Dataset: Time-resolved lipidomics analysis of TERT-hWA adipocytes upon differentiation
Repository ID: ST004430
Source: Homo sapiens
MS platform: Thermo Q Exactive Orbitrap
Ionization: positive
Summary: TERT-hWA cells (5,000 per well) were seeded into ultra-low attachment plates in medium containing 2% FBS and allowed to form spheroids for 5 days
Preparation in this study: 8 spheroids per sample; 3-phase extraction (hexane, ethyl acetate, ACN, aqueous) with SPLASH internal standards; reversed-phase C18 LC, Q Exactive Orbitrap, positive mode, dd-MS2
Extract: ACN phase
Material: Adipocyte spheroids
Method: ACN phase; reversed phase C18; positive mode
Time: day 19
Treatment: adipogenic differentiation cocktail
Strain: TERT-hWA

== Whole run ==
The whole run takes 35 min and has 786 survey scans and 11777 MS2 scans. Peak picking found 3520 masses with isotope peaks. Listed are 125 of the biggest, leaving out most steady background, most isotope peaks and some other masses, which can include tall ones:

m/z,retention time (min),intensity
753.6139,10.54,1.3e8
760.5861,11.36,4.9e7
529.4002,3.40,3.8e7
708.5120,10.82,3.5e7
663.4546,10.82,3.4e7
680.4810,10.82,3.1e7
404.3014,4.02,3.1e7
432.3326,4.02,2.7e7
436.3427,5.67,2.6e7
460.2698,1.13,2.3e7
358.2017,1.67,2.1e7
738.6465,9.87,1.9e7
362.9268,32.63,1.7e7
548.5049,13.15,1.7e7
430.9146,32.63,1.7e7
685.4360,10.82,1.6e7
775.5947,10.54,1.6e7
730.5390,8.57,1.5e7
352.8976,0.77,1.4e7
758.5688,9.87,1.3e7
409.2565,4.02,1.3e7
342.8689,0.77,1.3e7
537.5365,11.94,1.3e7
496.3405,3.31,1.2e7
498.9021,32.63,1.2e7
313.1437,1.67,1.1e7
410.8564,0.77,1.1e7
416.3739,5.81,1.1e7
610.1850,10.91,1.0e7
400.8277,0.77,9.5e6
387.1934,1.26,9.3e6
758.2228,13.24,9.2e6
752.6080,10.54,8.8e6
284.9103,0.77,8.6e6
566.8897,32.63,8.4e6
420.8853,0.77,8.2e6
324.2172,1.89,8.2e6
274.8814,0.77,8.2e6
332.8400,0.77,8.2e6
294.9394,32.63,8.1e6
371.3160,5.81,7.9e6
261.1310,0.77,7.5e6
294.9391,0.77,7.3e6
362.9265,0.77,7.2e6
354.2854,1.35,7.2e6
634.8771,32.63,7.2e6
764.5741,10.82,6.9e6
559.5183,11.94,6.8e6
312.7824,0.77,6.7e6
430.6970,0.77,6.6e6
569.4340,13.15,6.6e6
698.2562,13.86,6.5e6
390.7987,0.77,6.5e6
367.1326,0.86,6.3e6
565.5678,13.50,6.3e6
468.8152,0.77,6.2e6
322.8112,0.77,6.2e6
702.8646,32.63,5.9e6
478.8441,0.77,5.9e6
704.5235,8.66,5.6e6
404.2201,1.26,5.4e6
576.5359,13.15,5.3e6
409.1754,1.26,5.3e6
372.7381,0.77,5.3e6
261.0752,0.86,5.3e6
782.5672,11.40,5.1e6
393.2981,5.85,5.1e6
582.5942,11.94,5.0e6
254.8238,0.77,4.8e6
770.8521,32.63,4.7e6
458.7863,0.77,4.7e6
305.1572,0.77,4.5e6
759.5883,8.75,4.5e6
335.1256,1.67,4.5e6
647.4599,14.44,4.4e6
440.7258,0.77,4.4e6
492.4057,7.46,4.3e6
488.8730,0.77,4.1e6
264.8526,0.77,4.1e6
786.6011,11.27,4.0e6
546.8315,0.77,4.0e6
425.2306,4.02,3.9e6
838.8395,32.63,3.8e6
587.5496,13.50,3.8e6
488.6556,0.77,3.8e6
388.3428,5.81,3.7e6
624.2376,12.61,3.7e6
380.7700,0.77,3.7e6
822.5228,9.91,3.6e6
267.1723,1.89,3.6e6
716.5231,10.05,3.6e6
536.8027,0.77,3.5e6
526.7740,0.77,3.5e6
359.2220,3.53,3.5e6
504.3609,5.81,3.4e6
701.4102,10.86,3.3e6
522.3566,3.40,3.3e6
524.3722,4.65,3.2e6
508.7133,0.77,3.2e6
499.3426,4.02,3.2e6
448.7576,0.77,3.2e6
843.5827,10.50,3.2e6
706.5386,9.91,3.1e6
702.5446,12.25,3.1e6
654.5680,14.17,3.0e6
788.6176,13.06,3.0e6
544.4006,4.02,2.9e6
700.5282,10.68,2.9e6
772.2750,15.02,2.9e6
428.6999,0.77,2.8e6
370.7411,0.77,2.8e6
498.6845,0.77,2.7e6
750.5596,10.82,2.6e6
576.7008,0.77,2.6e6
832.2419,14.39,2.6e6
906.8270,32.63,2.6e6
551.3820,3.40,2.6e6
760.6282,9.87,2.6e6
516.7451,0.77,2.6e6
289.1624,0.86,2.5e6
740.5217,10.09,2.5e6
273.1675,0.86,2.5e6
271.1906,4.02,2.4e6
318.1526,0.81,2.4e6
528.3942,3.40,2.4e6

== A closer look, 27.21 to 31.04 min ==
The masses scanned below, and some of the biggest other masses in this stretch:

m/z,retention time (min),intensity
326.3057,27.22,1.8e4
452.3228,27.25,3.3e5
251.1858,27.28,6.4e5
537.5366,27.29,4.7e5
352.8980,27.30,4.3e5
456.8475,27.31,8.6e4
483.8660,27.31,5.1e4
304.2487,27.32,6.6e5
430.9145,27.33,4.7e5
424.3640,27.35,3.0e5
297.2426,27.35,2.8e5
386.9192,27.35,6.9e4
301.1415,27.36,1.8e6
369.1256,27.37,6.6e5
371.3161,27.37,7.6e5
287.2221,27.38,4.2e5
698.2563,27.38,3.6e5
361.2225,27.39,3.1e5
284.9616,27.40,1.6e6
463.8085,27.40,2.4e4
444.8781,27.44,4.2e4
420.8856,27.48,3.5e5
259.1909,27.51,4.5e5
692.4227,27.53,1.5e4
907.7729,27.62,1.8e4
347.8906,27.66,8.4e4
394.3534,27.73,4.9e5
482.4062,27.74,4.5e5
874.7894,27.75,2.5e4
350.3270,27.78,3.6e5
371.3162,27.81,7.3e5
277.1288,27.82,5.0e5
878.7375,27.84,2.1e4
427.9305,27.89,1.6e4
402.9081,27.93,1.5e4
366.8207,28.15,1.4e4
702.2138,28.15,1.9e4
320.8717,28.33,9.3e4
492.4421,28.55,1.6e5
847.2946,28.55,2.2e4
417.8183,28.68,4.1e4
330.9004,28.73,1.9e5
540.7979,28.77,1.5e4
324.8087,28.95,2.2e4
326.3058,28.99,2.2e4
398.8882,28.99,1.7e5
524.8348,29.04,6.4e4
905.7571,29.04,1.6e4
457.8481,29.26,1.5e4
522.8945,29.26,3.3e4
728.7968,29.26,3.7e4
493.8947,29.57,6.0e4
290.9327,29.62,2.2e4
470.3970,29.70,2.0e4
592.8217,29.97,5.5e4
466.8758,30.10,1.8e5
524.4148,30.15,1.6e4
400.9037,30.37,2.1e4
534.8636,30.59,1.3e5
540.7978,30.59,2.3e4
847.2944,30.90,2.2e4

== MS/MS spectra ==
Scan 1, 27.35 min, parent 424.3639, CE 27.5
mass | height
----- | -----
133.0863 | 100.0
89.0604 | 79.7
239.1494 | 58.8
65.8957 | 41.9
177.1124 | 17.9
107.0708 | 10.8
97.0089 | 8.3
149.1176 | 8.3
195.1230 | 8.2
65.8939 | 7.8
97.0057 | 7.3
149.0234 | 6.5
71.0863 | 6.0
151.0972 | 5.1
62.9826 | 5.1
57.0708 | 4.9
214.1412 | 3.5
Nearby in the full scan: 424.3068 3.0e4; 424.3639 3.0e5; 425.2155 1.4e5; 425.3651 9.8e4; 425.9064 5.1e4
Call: Assigned ions: 239.1494 C10H23O6+, 149.1176 C7H17O3+, 107.0708 C4H11O3+. Likely Laureth-5, CCCCCCCCCCCCOCCOCCOCCOCCOCCO or a close isomer (C22H46O6, [M+NH4]+). Likely class: Organooxygen compounds.
Chance of each structure for C22H46O6 [M+NH4]+:
Laureth-5, CCCCCCCCCCCCOCCOCCOCCOCCOCCO (0.47)
CCCCCCCCCCC(C)OCCOCCOCCOCCOCCO (0.17)
CCCCCCCCCC(CC)OCCOCCOCCOCCOCCO (0.09)
CCCCCCCC(CCCC)OCCOCCOCCOCCOCCO (0.04)
none of these (0.23)

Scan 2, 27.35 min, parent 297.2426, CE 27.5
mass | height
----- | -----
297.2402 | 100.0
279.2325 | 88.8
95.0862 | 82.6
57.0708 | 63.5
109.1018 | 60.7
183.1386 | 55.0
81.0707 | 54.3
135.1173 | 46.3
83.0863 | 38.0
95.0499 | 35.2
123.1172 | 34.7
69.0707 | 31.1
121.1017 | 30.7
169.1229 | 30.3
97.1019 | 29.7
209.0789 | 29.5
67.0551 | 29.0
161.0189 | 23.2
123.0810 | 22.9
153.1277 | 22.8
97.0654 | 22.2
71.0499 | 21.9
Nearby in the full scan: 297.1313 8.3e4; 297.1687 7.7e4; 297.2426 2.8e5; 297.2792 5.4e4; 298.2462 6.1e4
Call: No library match. No formula scored well. Neutral losses: H2O to 279.2325. Fragments with one fitting formula: 135.1173 C10H15+, 123.1172 C9H15+, 109.1018 C8H13+, 95.0862 C7H11+, 95.0499 C6H7O+. The spectrum may be mixed.

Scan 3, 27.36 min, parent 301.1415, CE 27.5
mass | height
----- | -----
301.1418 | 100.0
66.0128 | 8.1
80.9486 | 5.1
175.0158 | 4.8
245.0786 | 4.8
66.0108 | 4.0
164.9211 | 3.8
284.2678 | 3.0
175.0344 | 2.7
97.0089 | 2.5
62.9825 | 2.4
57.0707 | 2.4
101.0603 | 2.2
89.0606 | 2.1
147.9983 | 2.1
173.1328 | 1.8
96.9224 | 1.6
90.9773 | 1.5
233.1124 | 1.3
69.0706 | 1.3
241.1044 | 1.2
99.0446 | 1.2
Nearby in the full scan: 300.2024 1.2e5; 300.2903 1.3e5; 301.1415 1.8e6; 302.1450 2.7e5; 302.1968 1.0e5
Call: Assigned ions: 245.0786 C12H14NaO4+, 173.1328 C13H17+, 101.0603 C5H9O2+, 99.0446 C5H7O2+, 69.0706 C5H9+, 57.0707 C4H9+. Tentative composition C16H22NaO4+.

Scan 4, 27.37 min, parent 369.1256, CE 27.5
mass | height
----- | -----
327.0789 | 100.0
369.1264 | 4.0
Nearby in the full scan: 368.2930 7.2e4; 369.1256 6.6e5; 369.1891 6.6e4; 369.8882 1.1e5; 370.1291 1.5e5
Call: Likely 2-Isopropylphenyl diphenyl phosphate, CC(C)c1ccccc1OP(=O)(Oc1ccccc1)Oc1ccccc1 or a close isomer (C21H21O4P, [M+H]+).
Chance of each structure for C21H21O4P [M+H]+:
2-Isopropylphenyl diphenyl phosphate, CC(C)c1ccccc1OP(=O)(Oc1ccccc1)Oc1ccccc1 (0.13)
diphenyl (4-propan-2-ylphenyl) phosphate, CC(C)c1ccc(OP(=O)(Oc2ccccc2)Oc2ccccc2)cc1 (0.04)
none of these (0.83)

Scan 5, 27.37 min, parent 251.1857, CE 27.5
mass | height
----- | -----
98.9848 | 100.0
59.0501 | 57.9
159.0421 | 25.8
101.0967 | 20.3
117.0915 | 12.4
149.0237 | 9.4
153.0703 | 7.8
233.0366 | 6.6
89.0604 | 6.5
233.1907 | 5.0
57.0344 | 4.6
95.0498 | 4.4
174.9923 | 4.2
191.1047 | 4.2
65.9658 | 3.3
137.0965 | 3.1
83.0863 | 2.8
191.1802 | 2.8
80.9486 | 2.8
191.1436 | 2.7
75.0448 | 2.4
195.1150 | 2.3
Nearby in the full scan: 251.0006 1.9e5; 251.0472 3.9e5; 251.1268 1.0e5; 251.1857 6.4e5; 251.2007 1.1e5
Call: Assigned product ions: 117.0915 C6H13O2+, 101.0967 C6H13O+, 95.0498 C6H7O+, 89.0604 C4H9O2+, 59.0501 C3H7O+, 57.0344 C3H5O+. Likely formula C12H26O5 ([M+H]+, ion C12H27O5+). The spectrum may be mixed.

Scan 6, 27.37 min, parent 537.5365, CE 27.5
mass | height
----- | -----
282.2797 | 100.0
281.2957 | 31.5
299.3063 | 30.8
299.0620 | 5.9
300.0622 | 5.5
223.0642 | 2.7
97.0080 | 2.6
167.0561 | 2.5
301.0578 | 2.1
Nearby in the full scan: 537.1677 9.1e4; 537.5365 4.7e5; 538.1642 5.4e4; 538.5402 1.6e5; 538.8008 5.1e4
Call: Peaks explained: 299.3063 C18H39N2O+, 282.2797 C18H36NO+, 281.2957 C18H37N2+. Likely N-[2-(hexadecanoylamino)ethyl]hexadecanamide, CCCCCCCCCCCCCCCC(=O)NCCNC(=O)CCCCCCCCCCCCCCC or a close isomer (C34H68N2O2, [M+H]+). Likely class: Fatty Acyls.

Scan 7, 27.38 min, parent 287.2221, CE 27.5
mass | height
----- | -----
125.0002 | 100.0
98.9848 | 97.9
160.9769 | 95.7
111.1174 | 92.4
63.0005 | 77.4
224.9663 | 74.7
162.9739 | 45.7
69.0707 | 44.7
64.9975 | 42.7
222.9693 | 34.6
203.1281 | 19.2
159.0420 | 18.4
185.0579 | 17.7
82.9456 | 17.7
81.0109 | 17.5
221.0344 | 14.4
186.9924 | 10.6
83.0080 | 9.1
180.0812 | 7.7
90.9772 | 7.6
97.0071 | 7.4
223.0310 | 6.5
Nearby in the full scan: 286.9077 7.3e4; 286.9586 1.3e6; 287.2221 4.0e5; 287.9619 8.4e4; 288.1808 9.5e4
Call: Fragment formulas: 203.1281 C10H19O4+, 111.1174 C8H15+, 69.0707 C5H9+. Likely formula C16H30O4 ([M+H]+, ion C16H31O4+). Much of the strong signal is not assigned to this ion. The spectrum may be mixed.

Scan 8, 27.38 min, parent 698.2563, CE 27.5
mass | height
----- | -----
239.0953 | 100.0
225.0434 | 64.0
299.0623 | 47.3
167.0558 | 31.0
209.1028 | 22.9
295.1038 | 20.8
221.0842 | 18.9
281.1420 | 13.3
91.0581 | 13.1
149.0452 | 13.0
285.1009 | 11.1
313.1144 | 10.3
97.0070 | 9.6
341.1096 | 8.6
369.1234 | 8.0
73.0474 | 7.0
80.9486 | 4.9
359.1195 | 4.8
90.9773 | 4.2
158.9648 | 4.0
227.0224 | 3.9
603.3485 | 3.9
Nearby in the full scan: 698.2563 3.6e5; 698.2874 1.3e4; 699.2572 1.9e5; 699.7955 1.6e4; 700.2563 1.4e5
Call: Reads as siloxane background ion.

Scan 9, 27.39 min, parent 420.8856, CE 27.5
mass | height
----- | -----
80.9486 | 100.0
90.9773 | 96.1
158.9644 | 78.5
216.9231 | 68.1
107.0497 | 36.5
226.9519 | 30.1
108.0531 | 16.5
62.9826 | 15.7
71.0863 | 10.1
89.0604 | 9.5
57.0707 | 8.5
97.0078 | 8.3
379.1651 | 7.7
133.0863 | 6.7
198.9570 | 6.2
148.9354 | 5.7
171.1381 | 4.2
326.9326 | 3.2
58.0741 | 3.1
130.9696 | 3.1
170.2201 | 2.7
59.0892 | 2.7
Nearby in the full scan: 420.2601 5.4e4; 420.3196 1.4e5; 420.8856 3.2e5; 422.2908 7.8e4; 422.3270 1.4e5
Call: Reads as inorganic or metal-containing ion.

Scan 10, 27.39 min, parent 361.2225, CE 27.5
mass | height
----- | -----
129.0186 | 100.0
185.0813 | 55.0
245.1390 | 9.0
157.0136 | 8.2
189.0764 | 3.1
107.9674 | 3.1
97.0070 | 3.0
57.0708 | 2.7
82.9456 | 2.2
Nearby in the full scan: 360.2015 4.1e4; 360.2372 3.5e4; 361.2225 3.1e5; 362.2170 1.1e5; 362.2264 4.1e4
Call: Peaks explained: 245.1390 C12H21O5+, 185.0813 C9H13O4+, 157.0136 C6H5O5+, 129.0186 C5H5O4+. [M+H]+ of C18H32O7, probably Tributyl citrate, CCCCOC(=O)CC(O)(CC(=O)OCCCC)C(=O)OCCCC.
Chance of each structure for C18H32O7 [M+H]+:
Tributyl citrate, CCCCOC(=O)CC(O)(CC(=O)OCCCC)C(=O)OCCCC (0.83)
tris(2-methylpropyl) 2-hydroxypropane-1,2,3-tricarboxylate, CC(C)COC(=O)CC(O)(CC(=O)OCC(C)C)C(=O)OCC(C)C (0.05)
none of these (0.12)

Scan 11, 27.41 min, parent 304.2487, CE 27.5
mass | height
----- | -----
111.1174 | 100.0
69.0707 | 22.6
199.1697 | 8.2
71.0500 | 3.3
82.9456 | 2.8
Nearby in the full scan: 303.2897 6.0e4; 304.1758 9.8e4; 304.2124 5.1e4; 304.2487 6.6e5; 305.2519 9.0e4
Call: Fragments: 199.1697 C12H23O2+, 111.1174 C8H15+, 69.0707 C5H9+. [M+NH4]+ of C16H30O4, probably 2,2,4-Trimethyl-1,3-pentadienol diisobutyrate, CC(C)C(=O)OCC(C)(C)C(OC(=O)C(C)C)C(C)C. Likely class: Carboxylic acids and derivatives.
Chance of each structure for C16H30O4 [M+NH4]+:
2,2,4-Trimethyl-1,3-pentadienol diisobutyrate, CC(C)C(=O)OCC(C)(C)C(OC(=O)C(C)C)C(C)C (0.88)
(3-butanoyloxy-2,2,4-trimethylpentyl) butanoate, CCCC(=O)OCC(C)(C)C(OC(=O)CCC)C(C)C (0.04)
none of these (0.08)

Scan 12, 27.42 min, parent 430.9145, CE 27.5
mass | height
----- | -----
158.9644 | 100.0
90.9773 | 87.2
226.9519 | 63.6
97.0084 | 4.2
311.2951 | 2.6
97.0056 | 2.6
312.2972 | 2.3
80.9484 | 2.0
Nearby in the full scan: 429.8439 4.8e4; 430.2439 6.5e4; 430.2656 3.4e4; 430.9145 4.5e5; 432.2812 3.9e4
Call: Reads as salt cluster ion.

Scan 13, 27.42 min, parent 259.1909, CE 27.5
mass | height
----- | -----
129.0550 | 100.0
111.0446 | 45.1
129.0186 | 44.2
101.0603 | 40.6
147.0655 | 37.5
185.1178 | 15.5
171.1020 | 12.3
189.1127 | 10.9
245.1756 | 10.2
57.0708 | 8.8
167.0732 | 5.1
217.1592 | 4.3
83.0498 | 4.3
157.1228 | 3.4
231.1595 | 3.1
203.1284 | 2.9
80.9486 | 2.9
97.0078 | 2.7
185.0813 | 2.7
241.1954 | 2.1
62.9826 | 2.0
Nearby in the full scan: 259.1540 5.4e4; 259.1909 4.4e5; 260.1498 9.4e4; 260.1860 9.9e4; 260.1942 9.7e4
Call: Peaks explained: 129.0550 C6H9O3+, 111.0446 C6H7O2+. Likely formula C14H26O4 ([M+H]+, ion C14H27O4+). Likely class: Fatty Acyls.

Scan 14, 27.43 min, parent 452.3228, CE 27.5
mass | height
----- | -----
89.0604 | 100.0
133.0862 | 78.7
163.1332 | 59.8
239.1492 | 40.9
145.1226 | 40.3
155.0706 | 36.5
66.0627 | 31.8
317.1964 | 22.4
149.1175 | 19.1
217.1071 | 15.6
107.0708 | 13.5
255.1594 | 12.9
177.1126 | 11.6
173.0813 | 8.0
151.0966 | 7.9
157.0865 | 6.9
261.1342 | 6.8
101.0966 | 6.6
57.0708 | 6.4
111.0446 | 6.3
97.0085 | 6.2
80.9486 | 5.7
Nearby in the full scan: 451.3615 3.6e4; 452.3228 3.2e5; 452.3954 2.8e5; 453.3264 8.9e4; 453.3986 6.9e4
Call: Fragments: 133.0862 C6H13O3+, 89.0604 C4H9O2+. [M+NH4]+ of C22H42O8, probably Bis[2-(2-butoxyethoxy)ethyl] hexandioate, CCCCOCCOCCOC(=O)CCCCC(=O)OCCOCCOCCCC. The spectrum may be mixed.
Chance of each structure for C22H42O8 [M+NH4]+:
Bis[2-(2-butoxyethoxy)ethyl] hexandioate, CCCCOCCOCCOC(=O)CCCCC(=O)OCCOCCOCCCC (0.71)
none of these (0.29)

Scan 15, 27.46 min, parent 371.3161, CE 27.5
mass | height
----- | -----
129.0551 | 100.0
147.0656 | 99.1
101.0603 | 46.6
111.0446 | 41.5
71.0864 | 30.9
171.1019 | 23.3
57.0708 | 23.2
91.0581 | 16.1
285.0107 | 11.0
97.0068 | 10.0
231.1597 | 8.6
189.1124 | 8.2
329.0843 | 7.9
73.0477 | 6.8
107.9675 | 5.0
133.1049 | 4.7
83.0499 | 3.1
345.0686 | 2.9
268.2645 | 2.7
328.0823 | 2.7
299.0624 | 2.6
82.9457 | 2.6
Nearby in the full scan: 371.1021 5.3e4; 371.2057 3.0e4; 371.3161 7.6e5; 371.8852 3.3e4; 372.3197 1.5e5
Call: Assigned ions: 147.0656 C6H11O4+, 129.0551 C6H9O3+, 111.0446 C6H7O2+, 101.0603 C5H9O2+. [M+H]+ of C22H42O4, probably Di(2-ethylhexyl) adipate, CCCCC(CC)COC(=O)CCCCC(=O)OCC(CC)CCCC. Likely class: Fatty Acyls.
Chance of each structure for C22H42O4 [M+H]+:
Di(2-ethylhexyl) adipate, CCCCC(CC)COC(=O)CCCCC(=O)OCC(CC)CCCC (0.86)
none of these (0.14)

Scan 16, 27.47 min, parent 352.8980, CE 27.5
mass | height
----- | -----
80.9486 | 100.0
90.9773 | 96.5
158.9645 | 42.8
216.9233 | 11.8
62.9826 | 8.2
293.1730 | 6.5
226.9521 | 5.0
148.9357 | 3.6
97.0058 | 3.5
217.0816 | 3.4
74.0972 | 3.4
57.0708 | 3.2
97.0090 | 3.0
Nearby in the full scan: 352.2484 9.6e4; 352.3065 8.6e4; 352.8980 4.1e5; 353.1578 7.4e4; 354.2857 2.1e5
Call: Reads as inorganic or metal-containing ion.

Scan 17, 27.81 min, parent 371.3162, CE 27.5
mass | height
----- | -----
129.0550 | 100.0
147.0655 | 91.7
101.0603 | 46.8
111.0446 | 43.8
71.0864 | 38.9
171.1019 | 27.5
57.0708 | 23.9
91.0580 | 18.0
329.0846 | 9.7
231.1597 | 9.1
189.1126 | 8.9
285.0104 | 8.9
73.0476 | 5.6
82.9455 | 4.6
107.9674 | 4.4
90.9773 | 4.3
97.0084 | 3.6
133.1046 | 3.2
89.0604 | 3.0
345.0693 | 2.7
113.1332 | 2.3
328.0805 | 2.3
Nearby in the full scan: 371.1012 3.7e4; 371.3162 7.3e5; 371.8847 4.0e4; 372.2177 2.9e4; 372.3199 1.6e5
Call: Assigned product ions: 147.0655 C6H11O4+, 129.0550 C6H9O3+, 111.0446 C6H7O2+, 101.0603 C5H9O2+. Level 3: C22H42O4 | [M+H]+ | Di(2-ethylhexyl) adipate or isomer | CCCCC(CC)COC(=O)CCCCC(=O)OCC(CC)CCCC

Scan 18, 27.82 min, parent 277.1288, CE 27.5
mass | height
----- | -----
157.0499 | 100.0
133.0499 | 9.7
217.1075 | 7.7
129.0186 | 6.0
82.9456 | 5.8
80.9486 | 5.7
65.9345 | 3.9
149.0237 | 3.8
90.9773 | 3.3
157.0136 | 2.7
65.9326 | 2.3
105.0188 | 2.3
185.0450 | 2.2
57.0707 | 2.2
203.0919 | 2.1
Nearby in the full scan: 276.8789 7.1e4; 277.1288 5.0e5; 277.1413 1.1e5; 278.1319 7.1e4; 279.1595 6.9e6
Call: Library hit: Triethyl citrate; C12H20O7; [M+H]+; C(C(=O)OCC)C(O)(CC(=O)OCC)C(=O)OCC.

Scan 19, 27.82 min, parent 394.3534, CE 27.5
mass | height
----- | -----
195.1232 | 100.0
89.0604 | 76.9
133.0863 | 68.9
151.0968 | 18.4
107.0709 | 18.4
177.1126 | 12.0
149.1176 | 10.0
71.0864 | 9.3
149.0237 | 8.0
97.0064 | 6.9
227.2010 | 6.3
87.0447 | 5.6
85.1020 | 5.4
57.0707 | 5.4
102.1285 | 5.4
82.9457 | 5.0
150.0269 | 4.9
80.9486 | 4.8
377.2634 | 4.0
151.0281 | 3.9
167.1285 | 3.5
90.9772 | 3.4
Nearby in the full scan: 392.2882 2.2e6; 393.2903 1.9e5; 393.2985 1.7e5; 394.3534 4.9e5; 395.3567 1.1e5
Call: Fragment formulas: 195.1232 C8H19O5+, 151.0968 C6H15O4+, 107.0709 C4H11O3+. Likely formula C21H44O5 ([M+NH4]+, ion C21H48NO5+).
Chance of each structure for C21H44O5 [M+NH4]+:
2-[2-[2-(2-tridecoxyethoxy)ethoxy]ethoxy]ethanol, CCCCCCCCCCCCCOCCOCCOCCOCCO (0.13)
2-[2-[2-(2-tridecan-7-yloxyethoxy)ethoxy]ethoxy]ethanol, CCCCCCC(CCCCCC)OCCOCCOCCOCCO (0.06)
CCCCCCCCCCCC(C)OCCOCCOCCOCCO (in silico) (0.04)
none of these (0.77)

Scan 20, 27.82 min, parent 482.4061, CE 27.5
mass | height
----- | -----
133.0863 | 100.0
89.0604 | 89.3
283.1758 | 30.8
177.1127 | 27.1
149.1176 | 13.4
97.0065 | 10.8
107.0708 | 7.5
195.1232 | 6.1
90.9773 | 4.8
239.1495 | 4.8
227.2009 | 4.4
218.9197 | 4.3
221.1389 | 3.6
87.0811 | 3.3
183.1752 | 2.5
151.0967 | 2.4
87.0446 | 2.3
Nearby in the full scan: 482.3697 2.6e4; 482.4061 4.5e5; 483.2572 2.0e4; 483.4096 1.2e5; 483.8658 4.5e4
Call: Fragment formulas: 283.1758 C12H27O7+, 149.1176 C7H17O3+. Likely formula C25H52O7 ([M+NH4]+, ion C25H56NO7+).
Chance of each structure for C25H52O7 [M+NH4]+:
CCCCCCCCCCCCCOCCOCCOCCOCCOCCOCCO (0.27)
CCCCCCCCCCCC(C)OCCOCCOCCOCCOCCOCCO (in silico) (0.08)
none of these (0.65)

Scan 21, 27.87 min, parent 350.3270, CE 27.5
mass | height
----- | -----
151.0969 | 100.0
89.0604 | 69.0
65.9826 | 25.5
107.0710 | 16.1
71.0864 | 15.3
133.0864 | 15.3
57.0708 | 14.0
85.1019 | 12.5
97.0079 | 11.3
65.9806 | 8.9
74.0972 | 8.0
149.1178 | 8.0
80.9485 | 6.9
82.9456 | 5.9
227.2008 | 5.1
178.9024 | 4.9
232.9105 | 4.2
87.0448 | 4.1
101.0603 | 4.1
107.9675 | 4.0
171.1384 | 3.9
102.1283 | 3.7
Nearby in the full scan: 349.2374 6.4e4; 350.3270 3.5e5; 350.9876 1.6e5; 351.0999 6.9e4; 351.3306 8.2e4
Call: Peaks explained: 151.0969 C6H15O4+, 149.1178 C7H17O3+, 107.0710 C4H11O3+, 85.1019 C6H13+, 71.0864 C5H11+, 57.0708 C4H9+. Likely formula C19H40O4 ([M+NH4]+, ion C19H44NO4+). Likely class: Organooxygen compounds.
Chance of each structure for C19H40O4 [M+NH4]+:
2-[2-(2-tridecoxyethoxy)ethoxy]ethanol, CCCCCCCCCCCCCOCCOCCOCCO (0.50)
2-[2-(2-tridecan-2-yloxyethoxy)ethoxy]ethanol, CCCCCCCCCCCC(C)OCCOCCOCCO (0.07)
2-[2-[2-(11-methyldodecoxy)ethoxy]ethoxy]ethanol, CC(C)CCCCCCCCCCOCCOCCOCCO (0.03)
none of these (0.40)

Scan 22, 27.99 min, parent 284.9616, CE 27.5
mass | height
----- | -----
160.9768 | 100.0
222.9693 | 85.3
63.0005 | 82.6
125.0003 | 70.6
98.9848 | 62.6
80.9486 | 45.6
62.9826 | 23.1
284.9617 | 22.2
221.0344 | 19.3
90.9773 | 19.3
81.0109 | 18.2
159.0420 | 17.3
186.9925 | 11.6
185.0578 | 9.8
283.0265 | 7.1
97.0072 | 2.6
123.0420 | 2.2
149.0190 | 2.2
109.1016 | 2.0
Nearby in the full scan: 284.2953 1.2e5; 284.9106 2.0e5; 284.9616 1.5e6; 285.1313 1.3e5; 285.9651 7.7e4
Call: Tris(2-chloroethyl) phosphate, O=P(OCCCl)(OCCCl)OCCCl; C6H12Cl3O4P, [M+H]+. No standard was run. Likely class: Organic phosphoric acids and derivatives.
Chance of each structure for C6H12Cl3O4P [M+H]+:
Tris(2-chloroethyl) phosphate, O=P(OCCCl)(OCCCl)OCCCl (0.99)
none of these (0.01)

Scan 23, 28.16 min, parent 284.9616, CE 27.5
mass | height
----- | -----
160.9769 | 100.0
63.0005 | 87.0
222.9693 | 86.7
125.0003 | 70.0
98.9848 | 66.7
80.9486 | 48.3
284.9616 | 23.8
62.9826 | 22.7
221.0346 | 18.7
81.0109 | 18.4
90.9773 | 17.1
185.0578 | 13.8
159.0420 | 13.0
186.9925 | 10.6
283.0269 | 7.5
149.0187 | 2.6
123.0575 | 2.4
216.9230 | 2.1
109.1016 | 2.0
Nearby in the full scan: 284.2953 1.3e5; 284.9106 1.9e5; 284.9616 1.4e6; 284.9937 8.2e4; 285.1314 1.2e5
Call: Tris(2-chloroethyl) phosphate, O=P(OCCCl)(OCCCl)OCCCl; C6H12Cl3O4P, [M+H]+. No standard was run. Likely class: Organic phosphoric acids and derivatives.
Chance of each structure for C6H12Cl3O4P [M+H]+:
Tris(2-chloroethyl) phosphate, O=P(OCCCl)(OCCCl)OCCCl (0.99)
none of these (0.01)

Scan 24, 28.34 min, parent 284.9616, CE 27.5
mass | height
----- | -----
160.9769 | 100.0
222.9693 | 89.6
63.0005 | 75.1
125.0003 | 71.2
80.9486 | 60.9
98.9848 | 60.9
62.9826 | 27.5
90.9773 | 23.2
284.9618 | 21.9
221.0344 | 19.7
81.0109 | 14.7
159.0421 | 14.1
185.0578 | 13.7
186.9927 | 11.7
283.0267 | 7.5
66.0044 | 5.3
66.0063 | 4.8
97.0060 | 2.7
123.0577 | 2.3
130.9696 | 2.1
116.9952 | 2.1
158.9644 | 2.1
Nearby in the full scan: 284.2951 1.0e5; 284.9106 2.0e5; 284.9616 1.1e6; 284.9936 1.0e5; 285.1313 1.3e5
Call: Tris(2-chloroethyl) phosphate, O=P(OCCCl)(OCCCl)OCCCl; C6H12Cl3O4P, [M+H]+. No standard was run. Likely class: Organic phosphoric acids and derivatives.
Chance of each structure for C6H12Cl3O4P [M+H]+:
Tris(2-chloroethyl) phosphate, O=P(OCCCl)(OCCCl)OCCCl (0.99)
none of these (0.01)

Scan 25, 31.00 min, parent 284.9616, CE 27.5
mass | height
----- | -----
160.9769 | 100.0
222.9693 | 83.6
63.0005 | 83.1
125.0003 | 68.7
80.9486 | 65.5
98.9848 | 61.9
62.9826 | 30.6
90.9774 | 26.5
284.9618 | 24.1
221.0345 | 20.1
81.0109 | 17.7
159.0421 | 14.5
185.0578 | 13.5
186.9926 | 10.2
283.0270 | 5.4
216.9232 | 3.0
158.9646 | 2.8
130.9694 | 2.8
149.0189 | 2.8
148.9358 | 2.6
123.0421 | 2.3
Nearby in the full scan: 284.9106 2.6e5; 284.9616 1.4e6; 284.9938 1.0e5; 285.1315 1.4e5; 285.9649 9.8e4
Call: Tris(2-chloroethyl) phosphate, O=P(OCCCl)(OCCCl)OCCCl; C6H12Cl3O4P, [M+H]+. No standard was run.

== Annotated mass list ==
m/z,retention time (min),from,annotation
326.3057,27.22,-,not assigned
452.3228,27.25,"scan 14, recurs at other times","likely Bis[2-(2-butoxyethoxy)ethyl] hexandioate, C22H42O8 [M+NH4]+ (the spectrum may be mixed), usually a lab contaminant (perhaps background, or a peak's tail)"
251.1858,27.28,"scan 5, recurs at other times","probably C12H26O5 [M+H]+ (the spectrum may be mixed) (perhaps background, or a peak's tail)"
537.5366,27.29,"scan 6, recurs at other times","likely N-[2-(hexadecanoylamino)ethyl]hexadecanamide or an isomer, C34H68N2O2 [M+H]+, usually a lab contaminant (perhaps background, or a peak's tail)"
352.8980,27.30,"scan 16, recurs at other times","probably an inorganic or metal-containing ion (perhaps background, or a peak's tail)"
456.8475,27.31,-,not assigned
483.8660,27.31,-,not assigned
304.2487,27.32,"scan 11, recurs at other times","likely 2,2,4-Trimethyl-1,3-pentadienol diisobutyrate, C16H30O4 [M+NH4]+, usually a lab contaminant (perhaps background, or a peak's tail)"
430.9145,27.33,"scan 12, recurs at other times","probably a salt cluster ion (perhaps background, or a peak's tail)"
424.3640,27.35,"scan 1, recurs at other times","likely Laureth-5 or an isomer, C22H46O6 [M+NH4]+, usually a lab contaminant (perhaps background, or a peak's tail)"
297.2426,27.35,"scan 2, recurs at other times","not assigned (perhaps background, or a peak's tail)"
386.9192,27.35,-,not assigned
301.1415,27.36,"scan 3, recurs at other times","tentatively C16H22NaO4+ (perhaps background, or a peak's tail)"
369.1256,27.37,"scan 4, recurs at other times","likely 2-Isopropylphenyl diphenyl phosphate or an isomer, C21H21O4P [M+H]+, usually a lab contaminant (perhaps background, or a peak's tail)"
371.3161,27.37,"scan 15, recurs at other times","likely Di(2-ethylhexyl) adipate, C22H42O4 [M+H]+, usually a lab contaminant (perhaps background, or a peak's tail)"
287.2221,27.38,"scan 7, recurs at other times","probably C16H30O4 [M+H]+ (the spectrum may be mixed) (perhaps background, or a peak's tail)"
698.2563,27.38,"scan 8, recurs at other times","probably a siloxane background ion (perhaps background, or a peak's tail)"
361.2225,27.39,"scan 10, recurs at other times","likely Tributyl citrate, C18H32O7 [M+H]+, usually a lab contaminant (perhaps background, or a peak's tail)"
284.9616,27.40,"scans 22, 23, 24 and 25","Tris(2-chloroethyl) phosphate, C6H12Cl3O4P [M+H]+, usually a lab contaminant"
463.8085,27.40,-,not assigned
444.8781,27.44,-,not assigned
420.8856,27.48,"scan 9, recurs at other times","probably an inorganic or metal-containing ion (perhaps background, or a peak's tail)"
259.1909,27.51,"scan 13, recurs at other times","probably C14H26O4 [M+H]+ (perhaps background, or a peak's tail)"
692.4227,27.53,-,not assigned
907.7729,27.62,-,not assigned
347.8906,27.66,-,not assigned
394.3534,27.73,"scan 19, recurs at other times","probably C21H44O5 [M+NH4]+ (perhaps background, or a peak's tail)"
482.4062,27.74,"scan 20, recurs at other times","probably C25H52O7 [M+NH4]+ (perhaps background, or a peak's tail)"
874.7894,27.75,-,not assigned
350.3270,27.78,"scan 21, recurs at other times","probably C19H40O4 [M+NH4]+ (perhaps background, or a peak's tail)"
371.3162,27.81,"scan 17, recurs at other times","tentatively Di(2-ethylhexyl) adipate or an isomer, C22H42O4 [M+H]+, usually a lab contaminant (perhaps background, or a peak's tail)"
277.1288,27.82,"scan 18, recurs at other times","putatively Triethyl citrate, C12H20O7 [M+H]+, usually a lab contaminant (perhaps background, or a peak's tail)"
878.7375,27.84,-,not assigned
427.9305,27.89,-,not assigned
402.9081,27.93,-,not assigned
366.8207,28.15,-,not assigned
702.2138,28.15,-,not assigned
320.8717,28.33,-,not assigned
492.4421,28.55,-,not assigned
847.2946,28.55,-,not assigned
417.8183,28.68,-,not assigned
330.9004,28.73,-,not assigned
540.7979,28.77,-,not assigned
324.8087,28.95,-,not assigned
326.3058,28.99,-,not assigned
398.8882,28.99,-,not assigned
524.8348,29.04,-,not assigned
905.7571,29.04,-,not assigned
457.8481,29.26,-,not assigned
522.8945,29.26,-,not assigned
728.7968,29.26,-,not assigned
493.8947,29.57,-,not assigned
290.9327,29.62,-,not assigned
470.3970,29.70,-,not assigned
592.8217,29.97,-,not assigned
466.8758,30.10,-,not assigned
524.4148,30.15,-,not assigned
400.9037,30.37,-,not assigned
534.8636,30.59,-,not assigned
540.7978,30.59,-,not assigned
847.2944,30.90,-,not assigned